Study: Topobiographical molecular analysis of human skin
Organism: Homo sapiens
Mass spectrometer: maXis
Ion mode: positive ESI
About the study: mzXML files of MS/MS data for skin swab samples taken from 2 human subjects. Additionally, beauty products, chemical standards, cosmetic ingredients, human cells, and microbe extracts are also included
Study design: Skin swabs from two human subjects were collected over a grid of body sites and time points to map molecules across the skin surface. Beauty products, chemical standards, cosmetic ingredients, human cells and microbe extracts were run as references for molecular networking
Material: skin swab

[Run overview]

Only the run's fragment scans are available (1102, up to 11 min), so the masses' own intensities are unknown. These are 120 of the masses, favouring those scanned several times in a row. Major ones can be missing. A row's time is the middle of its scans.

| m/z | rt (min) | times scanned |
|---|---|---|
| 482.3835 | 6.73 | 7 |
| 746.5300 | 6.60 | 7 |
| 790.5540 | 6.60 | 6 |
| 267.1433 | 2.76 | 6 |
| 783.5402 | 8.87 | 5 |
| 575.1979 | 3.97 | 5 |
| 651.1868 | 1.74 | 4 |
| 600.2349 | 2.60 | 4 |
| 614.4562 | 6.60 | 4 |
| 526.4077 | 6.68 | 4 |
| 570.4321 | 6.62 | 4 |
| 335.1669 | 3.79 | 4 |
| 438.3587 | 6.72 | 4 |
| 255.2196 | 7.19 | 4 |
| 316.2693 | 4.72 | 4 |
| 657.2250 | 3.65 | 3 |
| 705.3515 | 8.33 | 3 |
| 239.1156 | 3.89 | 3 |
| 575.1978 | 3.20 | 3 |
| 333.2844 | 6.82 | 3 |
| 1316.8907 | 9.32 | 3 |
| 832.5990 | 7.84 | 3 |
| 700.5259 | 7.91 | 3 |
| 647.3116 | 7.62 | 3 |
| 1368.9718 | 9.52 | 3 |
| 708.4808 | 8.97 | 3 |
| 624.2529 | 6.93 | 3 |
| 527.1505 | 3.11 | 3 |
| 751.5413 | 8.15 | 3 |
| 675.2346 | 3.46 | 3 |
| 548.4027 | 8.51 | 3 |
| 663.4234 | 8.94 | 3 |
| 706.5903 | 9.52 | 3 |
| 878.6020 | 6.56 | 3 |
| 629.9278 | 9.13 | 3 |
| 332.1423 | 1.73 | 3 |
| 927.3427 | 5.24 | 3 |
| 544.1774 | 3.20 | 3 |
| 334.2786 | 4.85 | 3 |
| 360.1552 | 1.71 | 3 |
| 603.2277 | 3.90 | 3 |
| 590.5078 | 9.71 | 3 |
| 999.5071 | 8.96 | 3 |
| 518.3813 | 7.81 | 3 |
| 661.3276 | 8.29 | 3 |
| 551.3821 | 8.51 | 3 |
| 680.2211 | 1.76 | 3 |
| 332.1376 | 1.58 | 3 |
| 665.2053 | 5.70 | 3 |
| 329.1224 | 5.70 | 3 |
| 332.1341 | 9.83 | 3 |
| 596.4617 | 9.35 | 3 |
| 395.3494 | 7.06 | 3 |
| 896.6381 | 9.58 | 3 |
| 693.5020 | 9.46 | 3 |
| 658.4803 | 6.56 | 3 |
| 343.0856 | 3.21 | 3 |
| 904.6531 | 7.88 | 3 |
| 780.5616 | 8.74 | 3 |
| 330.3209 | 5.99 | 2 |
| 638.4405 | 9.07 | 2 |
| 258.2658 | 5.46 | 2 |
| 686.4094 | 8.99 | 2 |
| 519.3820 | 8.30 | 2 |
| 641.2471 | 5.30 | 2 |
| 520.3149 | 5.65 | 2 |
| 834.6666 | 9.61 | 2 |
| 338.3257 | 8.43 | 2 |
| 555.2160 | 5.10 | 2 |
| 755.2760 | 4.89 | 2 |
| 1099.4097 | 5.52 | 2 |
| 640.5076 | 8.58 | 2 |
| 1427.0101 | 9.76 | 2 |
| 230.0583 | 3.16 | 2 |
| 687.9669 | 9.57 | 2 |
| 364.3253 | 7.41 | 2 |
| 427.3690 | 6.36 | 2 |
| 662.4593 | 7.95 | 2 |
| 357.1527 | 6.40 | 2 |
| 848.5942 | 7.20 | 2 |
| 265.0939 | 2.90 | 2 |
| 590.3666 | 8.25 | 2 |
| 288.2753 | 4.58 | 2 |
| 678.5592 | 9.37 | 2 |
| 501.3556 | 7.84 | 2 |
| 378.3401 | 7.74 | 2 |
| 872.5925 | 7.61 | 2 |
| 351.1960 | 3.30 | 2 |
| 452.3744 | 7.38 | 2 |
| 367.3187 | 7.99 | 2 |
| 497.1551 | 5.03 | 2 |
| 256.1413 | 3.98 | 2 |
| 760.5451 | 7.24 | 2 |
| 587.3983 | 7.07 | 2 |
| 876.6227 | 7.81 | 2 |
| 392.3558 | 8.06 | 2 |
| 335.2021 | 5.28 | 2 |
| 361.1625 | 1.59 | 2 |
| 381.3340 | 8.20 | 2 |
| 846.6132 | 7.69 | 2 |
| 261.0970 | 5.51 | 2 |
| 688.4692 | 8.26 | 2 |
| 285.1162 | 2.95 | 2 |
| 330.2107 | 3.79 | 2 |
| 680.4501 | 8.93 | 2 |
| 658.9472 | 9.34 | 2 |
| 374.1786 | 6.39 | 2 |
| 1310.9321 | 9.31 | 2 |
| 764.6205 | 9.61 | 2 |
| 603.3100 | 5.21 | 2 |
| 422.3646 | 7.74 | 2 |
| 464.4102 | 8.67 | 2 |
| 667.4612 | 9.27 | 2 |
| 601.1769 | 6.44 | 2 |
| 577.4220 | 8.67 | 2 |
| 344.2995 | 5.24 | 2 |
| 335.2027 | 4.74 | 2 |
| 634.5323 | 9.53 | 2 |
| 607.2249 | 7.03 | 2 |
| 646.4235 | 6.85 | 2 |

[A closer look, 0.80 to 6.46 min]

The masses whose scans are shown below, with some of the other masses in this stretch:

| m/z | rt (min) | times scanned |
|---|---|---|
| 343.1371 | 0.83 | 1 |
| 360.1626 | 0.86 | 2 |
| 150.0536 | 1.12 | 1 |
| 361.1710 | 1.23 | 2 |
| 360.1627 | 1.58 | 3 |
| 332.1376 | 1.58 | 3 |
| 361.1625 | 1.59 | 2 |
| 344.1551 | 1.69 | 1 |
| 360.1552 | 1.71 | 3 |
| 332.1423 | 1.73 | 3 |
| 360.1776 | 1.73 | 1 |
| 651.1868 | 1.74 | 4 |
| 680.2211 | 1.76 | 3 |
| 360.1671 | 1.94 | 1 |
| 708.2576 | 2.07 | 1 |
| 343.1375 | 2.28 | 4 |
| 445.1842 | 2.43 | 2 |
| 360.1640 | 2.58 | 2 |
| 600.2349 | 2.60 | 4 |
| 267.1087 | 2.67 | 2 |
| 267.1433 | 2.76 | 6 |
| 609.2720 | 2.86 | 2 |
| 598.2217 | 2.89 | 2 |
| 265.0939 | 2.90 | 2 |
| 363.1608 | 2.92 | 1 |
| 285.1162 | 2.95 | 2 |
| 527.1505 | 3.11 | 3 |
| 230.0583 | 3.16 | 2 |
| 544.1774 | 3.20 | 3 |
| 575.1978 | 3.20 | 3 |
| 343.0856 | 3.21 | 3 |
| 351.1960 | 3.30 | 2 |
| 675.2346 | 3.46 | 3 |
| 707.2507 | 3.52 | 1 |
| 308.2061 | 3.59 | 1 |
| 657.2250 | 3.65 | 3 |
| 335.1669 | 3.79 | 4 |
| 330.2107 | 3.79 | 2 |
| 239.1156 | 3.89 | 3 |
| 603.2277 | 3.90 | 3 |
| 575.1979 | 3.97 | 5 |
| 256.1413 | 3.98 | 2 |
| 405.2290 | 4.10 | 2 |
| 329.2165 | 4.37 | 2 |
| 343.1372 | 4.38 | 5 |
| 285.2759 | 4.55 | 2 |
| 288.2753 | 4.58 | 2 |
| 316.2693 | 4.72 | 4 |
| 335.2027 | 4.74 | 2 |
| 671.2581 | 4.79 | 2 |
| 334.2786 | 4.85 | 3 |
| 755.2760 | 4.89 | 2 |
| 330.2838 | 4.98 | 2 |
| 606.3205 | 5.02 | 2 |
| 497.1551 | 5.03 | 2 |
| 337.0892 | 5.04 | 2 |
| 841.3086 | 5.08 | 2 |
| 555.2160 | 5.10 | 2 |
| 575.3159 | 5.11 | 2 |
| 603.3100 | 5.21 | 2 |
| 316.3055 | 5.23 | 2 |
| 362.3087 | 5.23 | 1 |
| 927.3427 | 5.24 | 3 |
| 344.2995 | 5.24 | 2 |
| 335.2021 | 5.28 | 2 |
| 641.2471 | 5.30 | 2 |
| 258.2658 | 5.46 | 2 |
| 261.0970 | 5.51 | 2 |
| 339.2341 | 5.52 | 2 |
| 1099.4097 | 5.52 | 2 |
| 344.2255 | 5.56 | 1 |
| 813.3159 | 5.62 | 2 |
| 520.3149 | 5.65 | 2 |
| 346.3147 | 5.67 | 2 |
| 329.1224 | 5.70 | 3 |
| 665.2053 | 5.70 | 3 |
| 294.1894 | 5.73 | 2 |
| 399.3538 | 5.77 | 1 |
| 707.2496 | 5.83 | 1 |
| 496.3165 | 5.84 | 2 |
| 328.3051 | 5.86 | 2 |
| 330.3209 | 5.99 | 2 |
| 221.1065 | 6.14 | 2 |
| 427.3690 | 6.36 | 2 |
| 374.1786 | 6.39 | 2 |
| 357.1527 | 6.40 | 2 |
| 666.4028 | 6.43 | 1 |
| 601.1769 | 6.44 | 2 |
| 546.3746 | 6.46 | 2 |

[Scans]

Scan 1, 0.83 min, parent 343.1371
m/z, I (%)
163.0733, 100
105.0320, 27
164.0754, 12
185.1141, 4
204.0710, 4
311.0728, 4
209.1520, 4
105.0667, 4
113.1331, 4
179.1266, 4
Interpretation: Best ion formula, uncertain: C16H23O8+. This ion alone may not settle the call. Confidence 0.55.
Peak assignments: 105.0320: C7H5O+ | 163.0733: C10H11O2+ | 185.1141: C10H17O3+

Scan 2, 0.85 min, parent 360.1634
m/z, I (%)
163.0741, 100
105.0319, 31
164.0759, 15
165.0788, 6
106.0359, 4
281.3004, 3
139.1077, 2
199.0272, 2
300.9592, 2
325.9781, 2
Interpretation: Best ion formula, uncertain: C16H26NO8+. This scan alone may not settle the call. Confidence 0.72.
Peak assignments: 105.0319: C7H5O+ | 163.0741: C10H11O2+

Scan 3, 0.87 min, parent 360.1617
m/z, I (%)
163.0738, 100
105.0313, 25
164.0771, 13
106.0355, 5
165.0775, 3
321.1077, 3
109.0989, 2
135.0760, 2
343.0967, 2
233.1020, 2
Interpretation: Best ion formula, uncertain: C16H26NO8+. This scan alone may not settle the call. Confidence 0.70.
Peak assignments: 105.0313: C7H5O+ | 163.0738: C10H11O2+

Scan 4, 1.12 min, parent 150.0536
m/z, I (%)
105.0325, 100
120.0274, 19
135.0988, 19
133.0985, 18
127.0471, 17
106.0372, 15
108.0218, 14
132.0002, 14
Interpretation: Best ion formula, uncertain: C8H8NO2+. This scan alone may not settle the call. Confidence 0.88.
Peak assignments: 105.0325: C7H5O+ (CH3NO lost)

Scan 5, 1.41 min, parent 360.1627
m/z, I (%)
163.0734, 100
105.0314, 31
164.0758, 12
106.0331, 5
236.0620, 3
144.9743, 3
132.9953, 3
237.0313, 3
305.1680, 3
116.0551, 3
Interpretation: Best ion formula, uncertain: C16H26NO8+. This scan alone may not settle the call. Confidence 0.73.
Peak assignments: 105.0314: C7H5O+ | 163.0734: C10H11O2+

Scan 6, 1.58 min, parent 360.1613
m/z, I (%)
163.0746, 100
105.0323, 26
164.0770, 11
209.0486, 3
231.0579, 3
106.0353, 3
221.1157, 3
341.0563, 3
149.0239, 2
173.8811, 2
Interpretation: Ion C16H26NO8+, likely [M+NH4]+ of C16H22O8; structure open. This scan alone may not settle the call. Confidence 0.70.
Peak assignments: 105.0323: C7H5O+ | 163.0746: C10H11O2+

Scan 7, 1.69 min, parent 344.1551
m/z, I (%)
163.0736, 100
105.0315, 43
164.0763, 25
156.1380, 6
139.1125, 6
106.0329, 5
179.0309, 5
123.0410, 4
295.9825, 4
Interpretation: [M+H]+ of C20H22O5; a weak lead is Di(propylene glycol) dibenzoate, CC(COCC(C)OC(=O)c1ccccc1)OC(=O)c1ccccc1 or something close to it. The selected precursor is its M+1 isotope peak. Confidence 0.61.

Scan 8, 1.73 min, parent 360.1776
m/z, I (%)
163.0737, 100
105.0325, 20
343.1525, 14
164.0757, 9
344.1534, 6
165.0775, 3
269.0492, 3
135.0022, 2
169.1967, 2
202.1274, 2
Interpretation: Likely Di(propylene glycol) dibenzoate, CC(COCC(C)OC(=O)c1ccccc1)OC(=O)c1ccccc1 or a close isomer (C20H22O5, [M+NH4]+). Confidence 0.79. Class: Benzene and substituted derivatives.
Peak assignments: 105.0325: C7H5O+ | 163.0737: C10H11O2+ | 343.1525: C20H23O5+ (NH3 lost)
Structure candidates for C20H22O5 [M+NH4]+, most likely first: 0.30 Di(propylene glycol) dibenzoate, CC(COCC(C)OC(=O)c1ccccc1)OC(=O)c1ccccc1 | 0.14 2-(2-benzoyloxypropoxy)propyl benzoate, CC(COC(=O)c1ccccc1)OCC(C)OC(=O)c1ccccc1 | 0.06 2-(1-benzoyloxypropan-2-yloxy)propyl benzoate, CC(COC(=O)c1ccccc1)OC(C)COC(=O)c1ccccc1 | 0.04 3-(3-benzoyloxypropoxy)propyl benzoate, O=C(OCCCOCCCOC(=O)c1ccccc1)c1ccccc1 | 0.46 none of these

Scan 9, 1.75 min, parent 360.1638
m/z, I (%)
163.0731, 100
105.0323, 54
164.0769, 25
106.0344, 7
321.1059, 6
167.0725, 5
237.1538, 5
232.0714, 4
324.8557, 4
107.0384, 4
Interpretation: Ion C16H26NO8+, likely [M+NH4]+ of C16H22O8; structure open. This scan alone may not settle the call. Confidence 0.72.
Peak assignments: 105.0323: C7H5O+ | 163.0731: C10H11O2+

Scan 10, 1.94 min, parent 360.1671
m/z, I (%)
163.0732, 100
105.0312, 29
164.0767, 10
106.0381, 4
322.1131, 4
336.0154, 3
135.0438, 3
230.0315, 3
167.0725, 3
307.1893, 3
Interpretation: Ion C16H26NO8+, likely [M+NH4]+ of C16H22O8; structure open. This scan alone may not settle the call. Confidence 0.74.
Peak assignments: 105.0312: C7H5O+ | 163.0732: C10H11O2+

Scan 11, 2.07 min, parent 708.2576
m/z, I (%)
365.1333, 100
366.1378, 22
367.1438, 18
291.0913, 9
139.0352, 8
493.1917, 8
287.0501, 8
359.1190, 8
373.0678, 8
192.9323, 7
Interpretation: [M+H]+ of C26H45NO21; a weak lead is Glycan LNT, CC(=O)NC1C(OC2C(O)C(CO)OC(OC3C(CO)OC(O)C(O)C3O)C2O)OC(CO)C(O)C1OC1OC(CO)C(O)C(O)C1O or something close to it. Confidence 0.55.
Peak assignments: 291.0913: C8H19O11+ | 365.1333: C22H21O5+ | 373.0678: C22H13O6+ | 493.1917: C21H33O13+
Structure candidates for C26H45NO21 [M+H]+, most likely first: 0.34 Glycan LNT, CC(=O)NC1C(OC2C(O)C(CO)OC(OC3C(CO)OC(O)C(O)C3O)C2O)OC(CO)C(O)C1OC1OC(CO)C(O)C(O)C1O | 0.04 Glycan LNnT, CC(=O)NC1C(OC2C(O)C(CO)OC(OC3C(CO)OC(O)C(O)C3O)C2O)OC(CO)C(OC2OC(CO)C(O)C(O)C2O)C1O | 0.03 beta-Glcp-(1->6)-GlcpNAc-(1->3)-Galp-(1->4)-Glcp, CC(=O)NC1C(OC2C(O)C(CO)OC(OC3C(CO)OC(O)C(O)C3O)C2O)OC(COC2OC(CO)C(O)C(O)C2O)C(O)C1O | 0.59 none of these

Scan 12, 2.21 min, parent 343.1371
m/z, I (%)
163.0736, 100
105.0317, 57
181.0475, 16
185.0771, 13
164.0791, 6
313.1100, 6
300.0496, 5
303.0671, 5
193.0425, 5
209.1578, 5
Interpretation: Best ion formula, uncertain: C16H23O8+. This ion alone may not settle the call. Confidence 0.51.
Peak assignments: 105.0317: C7H5O+ | 163.0736: C10H11O2+ | 181.0475: C9H9O4+

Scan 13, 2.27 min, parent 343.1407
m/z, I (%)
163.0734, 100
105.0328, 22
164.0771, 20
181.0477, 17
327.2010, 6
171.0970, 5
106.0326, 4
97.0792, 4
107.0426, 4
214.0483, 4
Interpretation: Best ion formula, uncertain: C16H23O8+. This ion alone may not settle the call. Confidence 0.53.
Peak assignments: 105.0328: C7H5O+ | 163.0734: C10H11O2+ | 181.0477: C9H9O4+

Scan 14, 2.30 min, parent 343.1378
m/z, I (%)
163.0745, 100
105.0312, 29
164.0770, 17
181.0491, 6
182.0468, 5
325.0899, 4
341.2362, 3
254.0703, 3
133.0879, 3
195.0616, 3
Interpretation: Best ion formula, uncertain: C16H23O8+. This ion alone may not settle the call. Confidence 0.69.
Peak assignments: 105.0312: C7H5O+ | 163.0745: C10H11O2+ | 181.0491: C9H9O4+

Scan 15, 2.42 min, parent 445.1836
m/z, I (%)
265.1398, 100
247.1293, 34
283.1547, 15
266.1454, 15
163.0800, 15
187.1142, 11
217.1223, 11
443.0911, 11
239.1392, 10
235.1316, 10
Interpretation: Best ion formula, uncertain: C22H30NaO8+. Confidence 0.60.
Peak assignments: 217.1223: C14H17O2+ | 283.1547: C15H23O5+

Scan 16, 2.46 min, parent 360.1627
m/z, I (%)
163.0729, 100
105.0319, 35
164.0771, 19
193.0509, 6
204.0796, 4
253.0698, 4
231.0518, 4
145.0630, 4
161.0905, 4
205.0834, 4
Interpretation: Best ion formula, uncertain: C16H26NO8+. This scan alone may not settle the call. Confidence 0.68.
Peak assignments: 105.0319: C7H5O+ | 163.0729: C10H11O2+

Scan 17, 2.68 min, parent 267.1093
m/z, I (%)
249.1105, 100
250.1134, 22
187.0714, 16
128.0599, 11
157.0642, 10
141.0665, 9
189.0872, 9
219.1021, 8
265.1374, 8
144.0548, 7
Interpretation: Best ion formula, uncertain: C14H16N2NaO2+. This ion alone may not settle the call. Some main peaks are unassigned, so the spectrum may be mixed.

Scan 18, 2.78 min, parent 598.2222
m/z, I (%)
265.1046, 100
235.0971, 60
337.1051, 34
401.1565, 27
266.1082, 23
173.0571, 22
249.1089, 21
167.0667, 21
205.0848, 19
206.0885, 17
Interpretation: Best ion formula, uncertain: C28H37O14+. The selected precursor is its M+1 isotope peak. Confidence 0.51.

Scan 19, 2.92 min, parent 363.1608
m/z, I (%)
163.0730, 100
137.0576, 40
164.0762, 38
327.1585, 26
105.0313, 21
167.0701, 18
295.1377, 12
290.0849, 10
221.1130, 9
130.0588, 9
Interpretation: Best ion formula, uncertain: C20H24FO5+. This scan alone may not settle the call. Confidence 0.77.
Peak assignments: 105.0313: C7H5O+ | 137.0576: C8H9O2+ | 163.0730: C10H11O2+

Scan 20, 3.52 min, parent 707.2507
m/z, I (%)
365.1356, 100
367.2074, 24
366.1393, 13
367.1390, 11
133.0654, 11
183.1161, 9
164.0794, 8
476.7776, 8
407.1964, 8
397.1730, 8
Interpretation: Best ion formula, uncertain: C32H44NaO16+. Confidence 0.60.
Peak assignments: 133.0654: C9H9O+ | 183.1161: C14H15+ | 407.1964: C29H27O2+

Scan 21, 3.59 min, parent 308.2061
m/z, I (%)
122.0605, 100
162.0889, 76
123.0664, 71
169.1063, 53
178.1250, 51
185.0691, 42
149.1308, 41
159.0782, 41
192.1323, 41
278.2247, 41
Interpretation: The ion is C14H30NO6+. This scan alone may not settle the call.

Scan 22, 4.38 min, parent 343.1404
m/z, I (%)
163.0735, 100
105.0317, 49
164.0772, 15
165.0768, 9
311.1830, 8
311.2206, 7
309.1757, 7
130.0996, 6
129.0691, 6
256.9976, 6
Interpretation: Best ion formula, uncertain: C16H23O8+. This ion alone may not settle the call. Confidence 0.57.
Peak assignments: 105.0317: C7H5O+ | 129.0691: C10H9+ | 163.0735: C10H11O2+

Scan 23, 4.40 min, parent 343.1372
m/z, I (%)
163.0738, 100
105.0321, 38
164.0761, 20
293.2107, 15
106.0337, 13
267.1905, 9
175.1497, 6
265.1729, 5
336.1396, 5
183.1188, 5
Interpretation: Best ion formula, uncertain: C16H23O8+. This ion alone may not settle the call. Confidence 0.66.
Peak assignments: 105.0321: C7H5O+ | 163.0738: C10H11O2+

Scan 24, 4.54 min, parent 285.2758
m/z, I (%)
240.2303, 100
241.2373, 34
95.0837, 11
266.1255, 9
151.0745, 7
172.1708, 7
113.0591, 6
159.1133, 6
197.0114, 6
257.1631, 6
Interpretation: Best ion formula, uncertain: C18H37O2+. This scan alone may not settle the call.

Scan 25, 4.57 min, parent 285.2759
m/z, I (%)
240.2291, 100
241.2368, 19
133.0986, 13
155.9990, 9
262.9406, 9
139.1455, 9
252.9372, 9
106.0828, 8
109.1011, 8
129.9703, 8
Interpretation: Best ion formula, uncertain: C18H37O2+. This scan alone may not settle the call. Some main peaks are unassigned, so the spectrum may be mixed.

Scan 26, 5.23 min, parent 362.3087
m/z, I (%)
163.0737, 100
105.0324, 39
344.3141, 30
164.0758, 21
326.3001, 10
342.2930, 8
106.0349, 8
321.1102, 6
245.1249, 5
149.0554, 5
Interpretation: Best ion formula, uncertain: C23H40NO2+. Confidence 0.58.
Peak assignments: 105.0324: C7H5O+ | 163.0737: C10H11O2+

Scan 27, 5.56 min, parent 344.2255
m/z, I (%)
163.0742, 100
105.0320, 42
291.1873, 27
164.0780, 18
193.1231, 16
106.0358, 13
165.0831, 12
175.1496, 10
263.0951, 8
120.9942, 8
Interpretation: [M+NH4]+ of C14H30O8, probably heptaethylene glycol, OCCOCCOCCOCCOCCOCCOCCO. This scan alone may not settle the call. Confidence 0.86.
Peak assignments: 105.0320: C7H5O+ | 163.0742: C10H11O2+
Structure candidates for C14H30O8 [M+NH4]+, most likely first: 0.86 heptaethylene glycol, OCCOCCOCCOCCOCCOCCOCCO | 0.14 none of these

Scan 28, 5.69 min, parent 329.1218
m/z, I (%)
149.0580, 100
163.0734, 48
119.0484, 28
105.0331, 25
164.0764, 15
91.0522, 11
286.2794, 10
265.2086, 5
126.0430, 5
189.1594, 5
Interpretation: Best ion formula, uncertain: C16H17N4O4+. This scan alone may not settle the call. Confidence 0.75.
Peak assignments: 91.0522: C7H7+ | 105.0331: C7H5O+ | 119.0484: C8H7O+ | 149.0580: C9H9O2+ | 163.0734: C10H11O2+

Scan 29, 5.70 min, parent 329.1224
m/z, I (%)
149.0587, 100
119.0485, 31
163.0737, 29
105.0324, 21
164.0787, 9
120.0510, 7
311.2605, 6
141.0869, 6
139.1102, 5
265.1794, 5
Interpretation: Best ion formula, uncertain: C16H17N4O4+. This scan alone may not settle the call. Confidence 0.77.
Peak assignments: 105.0324: C7H5O+ | 119.0485: C8H7O+ | 149.0587: C9H9O2+ | 163.0737: C10H11O2+

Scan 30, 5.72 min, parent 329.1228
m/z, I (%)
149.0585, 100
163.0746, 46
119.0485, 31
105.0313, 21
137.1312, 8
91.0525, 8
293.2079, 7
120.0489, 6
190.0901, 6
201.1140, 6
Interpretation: Best ion formula, uncertain: C16H17N4O4+. This scan alone may not settle the call. Confidence 0.70.
Peak assignments: 91.0525: C7H7+ | 119.0485: C8H7O+ | 149.0585: C9H9O2+ | 163.0746: C10H11O2+

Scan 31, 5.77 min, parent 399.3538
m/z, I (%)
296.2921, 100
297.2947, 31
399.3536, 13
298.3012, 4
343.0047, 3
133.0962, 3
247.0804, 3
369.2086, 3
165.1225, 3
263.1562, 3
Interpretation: [M+H]+ of C23H46N2O3; a weak lead is pendecamaine, CCCCCCCCCCCCCCCC(=O)NCCC[N+](C)(C)CC(=O)[O-] or something close to it. This scan alone may not settle the call. Confidence 0.69.
Peak assignments: 296.2921: C19H38NO+ | 399.3536: C23H47N2O3+ (precursor)

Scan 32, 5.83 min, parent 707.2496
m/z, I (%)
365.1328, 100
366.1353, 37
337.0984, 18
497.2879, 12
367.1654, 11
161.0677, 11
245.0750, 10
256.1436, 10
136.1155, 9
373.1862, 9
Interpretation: Best ion formula, uncertain: C32H44NaO16+. This scan alone may not settle the call. Confidence 0.76.
Peak assignments: 245.0750: C12H14NaO4+

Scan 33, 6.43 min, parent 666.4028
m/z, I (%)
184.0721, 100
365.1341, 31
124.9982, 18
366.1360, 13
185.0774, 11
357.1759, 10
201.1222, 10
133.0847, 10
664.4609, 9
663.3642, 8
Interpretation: Tentatively the lipid PC 24:2;O3 (C32H60NO11P, [M+H]+). This scan alone may not settle the call. Confidence 0.69.
Peak assignments: 124.9982: C2H6O4P+ | 133.0847: C6H13O3+ | 184.0721: C5H15NO4P+

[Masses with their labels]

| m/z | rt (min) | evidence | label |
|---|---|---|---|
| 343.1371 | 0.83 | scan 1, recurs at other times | tentatively C16H23O8+ (perhaps background, or a peak's tail) |
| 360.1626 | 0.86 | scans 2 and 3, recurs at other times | tentatively C16H26NO8+ (perhaps background, or a peak's tail) |
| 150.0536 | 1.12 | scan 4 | tentatively C8H8NO2+ |
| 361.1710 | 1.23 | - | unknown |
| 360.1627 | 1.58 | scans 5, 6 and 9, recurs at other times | probably C16H22O8 [M+NH4]+ (perhaps background, or a peak's tail) |
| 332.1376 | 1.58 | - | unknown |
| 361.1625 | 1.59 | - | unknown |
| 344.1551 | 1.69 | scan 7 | perhaps an isotope peak of C20H23O5+ |
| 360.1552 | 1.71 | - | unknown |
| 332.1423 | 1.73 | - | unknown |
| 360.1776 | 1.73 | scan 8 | likely Di(propylene glycol) dibenzoate or an isomer, C20H22O5 [M+NH4]+, usually a lab contaminant |
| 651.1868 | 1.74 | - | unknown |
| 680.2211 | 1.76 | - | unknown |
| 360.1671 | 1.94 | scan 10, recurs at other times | probably C16H22O8 [M+NH4]+ (perhaps background, or a peak's tail) |
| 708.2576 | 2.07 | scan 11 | tentatively Glycan LNT or an isomer, C26H45NO21 [M+H]+ |
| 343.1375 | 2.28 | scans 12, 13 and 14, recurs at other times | tentatively C16H23O8+ (perhaps background, or a peak's tail) |
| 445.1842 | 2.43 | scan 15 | tentatively C22H30NaO8+ |
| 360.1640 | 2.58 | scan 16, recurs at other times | tentatively C16H26NO8+ (perhaps background, or a peak's tail) |
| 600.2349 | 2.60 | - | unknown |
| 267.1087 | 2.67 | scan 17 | tentatively C14H16N2NaO2+ (the spectrum may be mixed) |
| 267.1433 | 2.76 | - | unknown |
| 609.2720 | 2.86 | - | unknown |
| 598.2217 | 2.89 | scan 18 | perhaps an isotope peak of C28H37O14+ |
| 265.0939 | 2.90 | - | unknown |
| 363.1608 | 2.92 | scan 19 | tentatively C20H24FO5+ |
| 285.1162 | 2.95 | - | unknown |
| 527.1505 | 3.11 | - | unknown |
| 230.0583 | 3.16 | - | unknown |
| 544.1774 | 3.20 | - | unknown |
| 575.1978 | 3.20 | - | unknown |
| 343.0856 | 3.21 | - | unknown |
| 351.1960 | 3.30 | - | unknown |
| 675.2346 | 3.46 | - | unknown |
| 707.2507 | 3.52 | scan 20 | tentatively C32H44NaO16+ |
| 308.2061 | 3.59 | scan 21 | probably C14H30NO6+ |
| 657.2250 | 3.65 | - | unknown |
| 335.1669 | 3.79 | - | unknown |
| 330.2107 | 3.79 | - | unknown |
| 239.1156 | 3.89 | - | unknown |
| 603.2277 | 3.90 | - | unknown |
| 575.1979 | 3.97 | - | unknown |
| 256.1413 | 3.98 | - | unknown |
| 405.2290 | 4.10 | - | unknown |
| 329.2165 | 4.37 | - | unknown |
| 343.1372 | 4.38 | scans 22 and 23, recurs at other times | tentatively C16H23O8+ (perhaps background, or a peak's tail) |
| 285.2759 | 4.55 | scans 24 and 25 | tentatively C18H37O2+ |
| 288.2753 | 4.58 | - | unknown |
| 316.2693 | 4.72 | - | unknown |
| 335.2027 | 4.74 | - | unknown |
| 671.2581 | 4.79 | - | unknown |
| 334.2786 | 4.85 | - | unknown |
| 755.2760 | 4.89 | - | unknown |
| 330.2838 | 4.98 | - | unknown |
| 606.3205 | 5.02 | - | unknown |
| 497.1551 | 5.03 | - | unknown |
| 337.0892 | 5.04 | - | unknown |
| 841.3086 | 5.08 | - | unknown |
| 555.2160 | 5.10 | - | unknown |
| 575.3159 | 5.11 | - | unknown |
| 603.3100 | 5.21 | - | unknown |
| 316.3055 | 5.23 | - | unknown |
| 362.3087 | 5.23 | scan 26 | tentatively C23H40NO2+ |
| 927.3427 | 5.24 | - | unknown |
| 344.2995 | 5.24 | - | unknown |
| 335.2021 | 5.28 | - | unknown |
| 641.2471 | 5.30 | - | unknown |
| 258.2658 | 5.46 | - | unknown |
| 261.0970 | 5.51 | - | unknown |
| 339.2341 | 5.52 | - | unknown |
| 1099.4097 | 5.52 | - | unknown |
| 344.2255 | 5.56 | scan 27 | likely heptaethylene glycol, C14H30O8 [M+NH4]+, usually a lab contaminant |
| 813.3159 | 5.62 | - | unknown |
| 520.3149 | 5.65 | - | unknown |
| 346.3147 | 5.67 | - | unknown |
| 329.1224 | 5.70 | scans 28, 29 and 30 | tentatively C16H17N4O4+ |
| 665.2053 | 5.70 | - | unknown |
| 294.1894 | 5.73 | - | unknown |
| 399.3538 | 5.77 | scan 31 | tentatively pendecamaine or an isomer, C23H46N2O3 [M+H]+, usually a lab contaminant |
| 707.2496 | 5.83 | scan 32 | tentatively C32H44NaO16+ |
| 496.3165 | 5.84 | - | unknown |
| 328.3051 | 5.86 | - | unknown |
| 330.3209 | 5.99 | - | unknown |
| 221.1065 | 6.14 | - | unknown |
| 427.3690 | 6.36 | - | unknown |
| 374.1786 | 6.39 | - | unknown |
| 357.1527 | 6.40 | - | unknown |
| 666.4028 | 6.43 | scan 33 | tentatively PC 24:2;O3, C32H60NO11P [M+H]+ |
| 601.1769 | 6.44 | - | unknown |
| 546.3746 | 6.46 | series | probably a PEG-type polymer or detergent, one of a series with steps of C2H4O |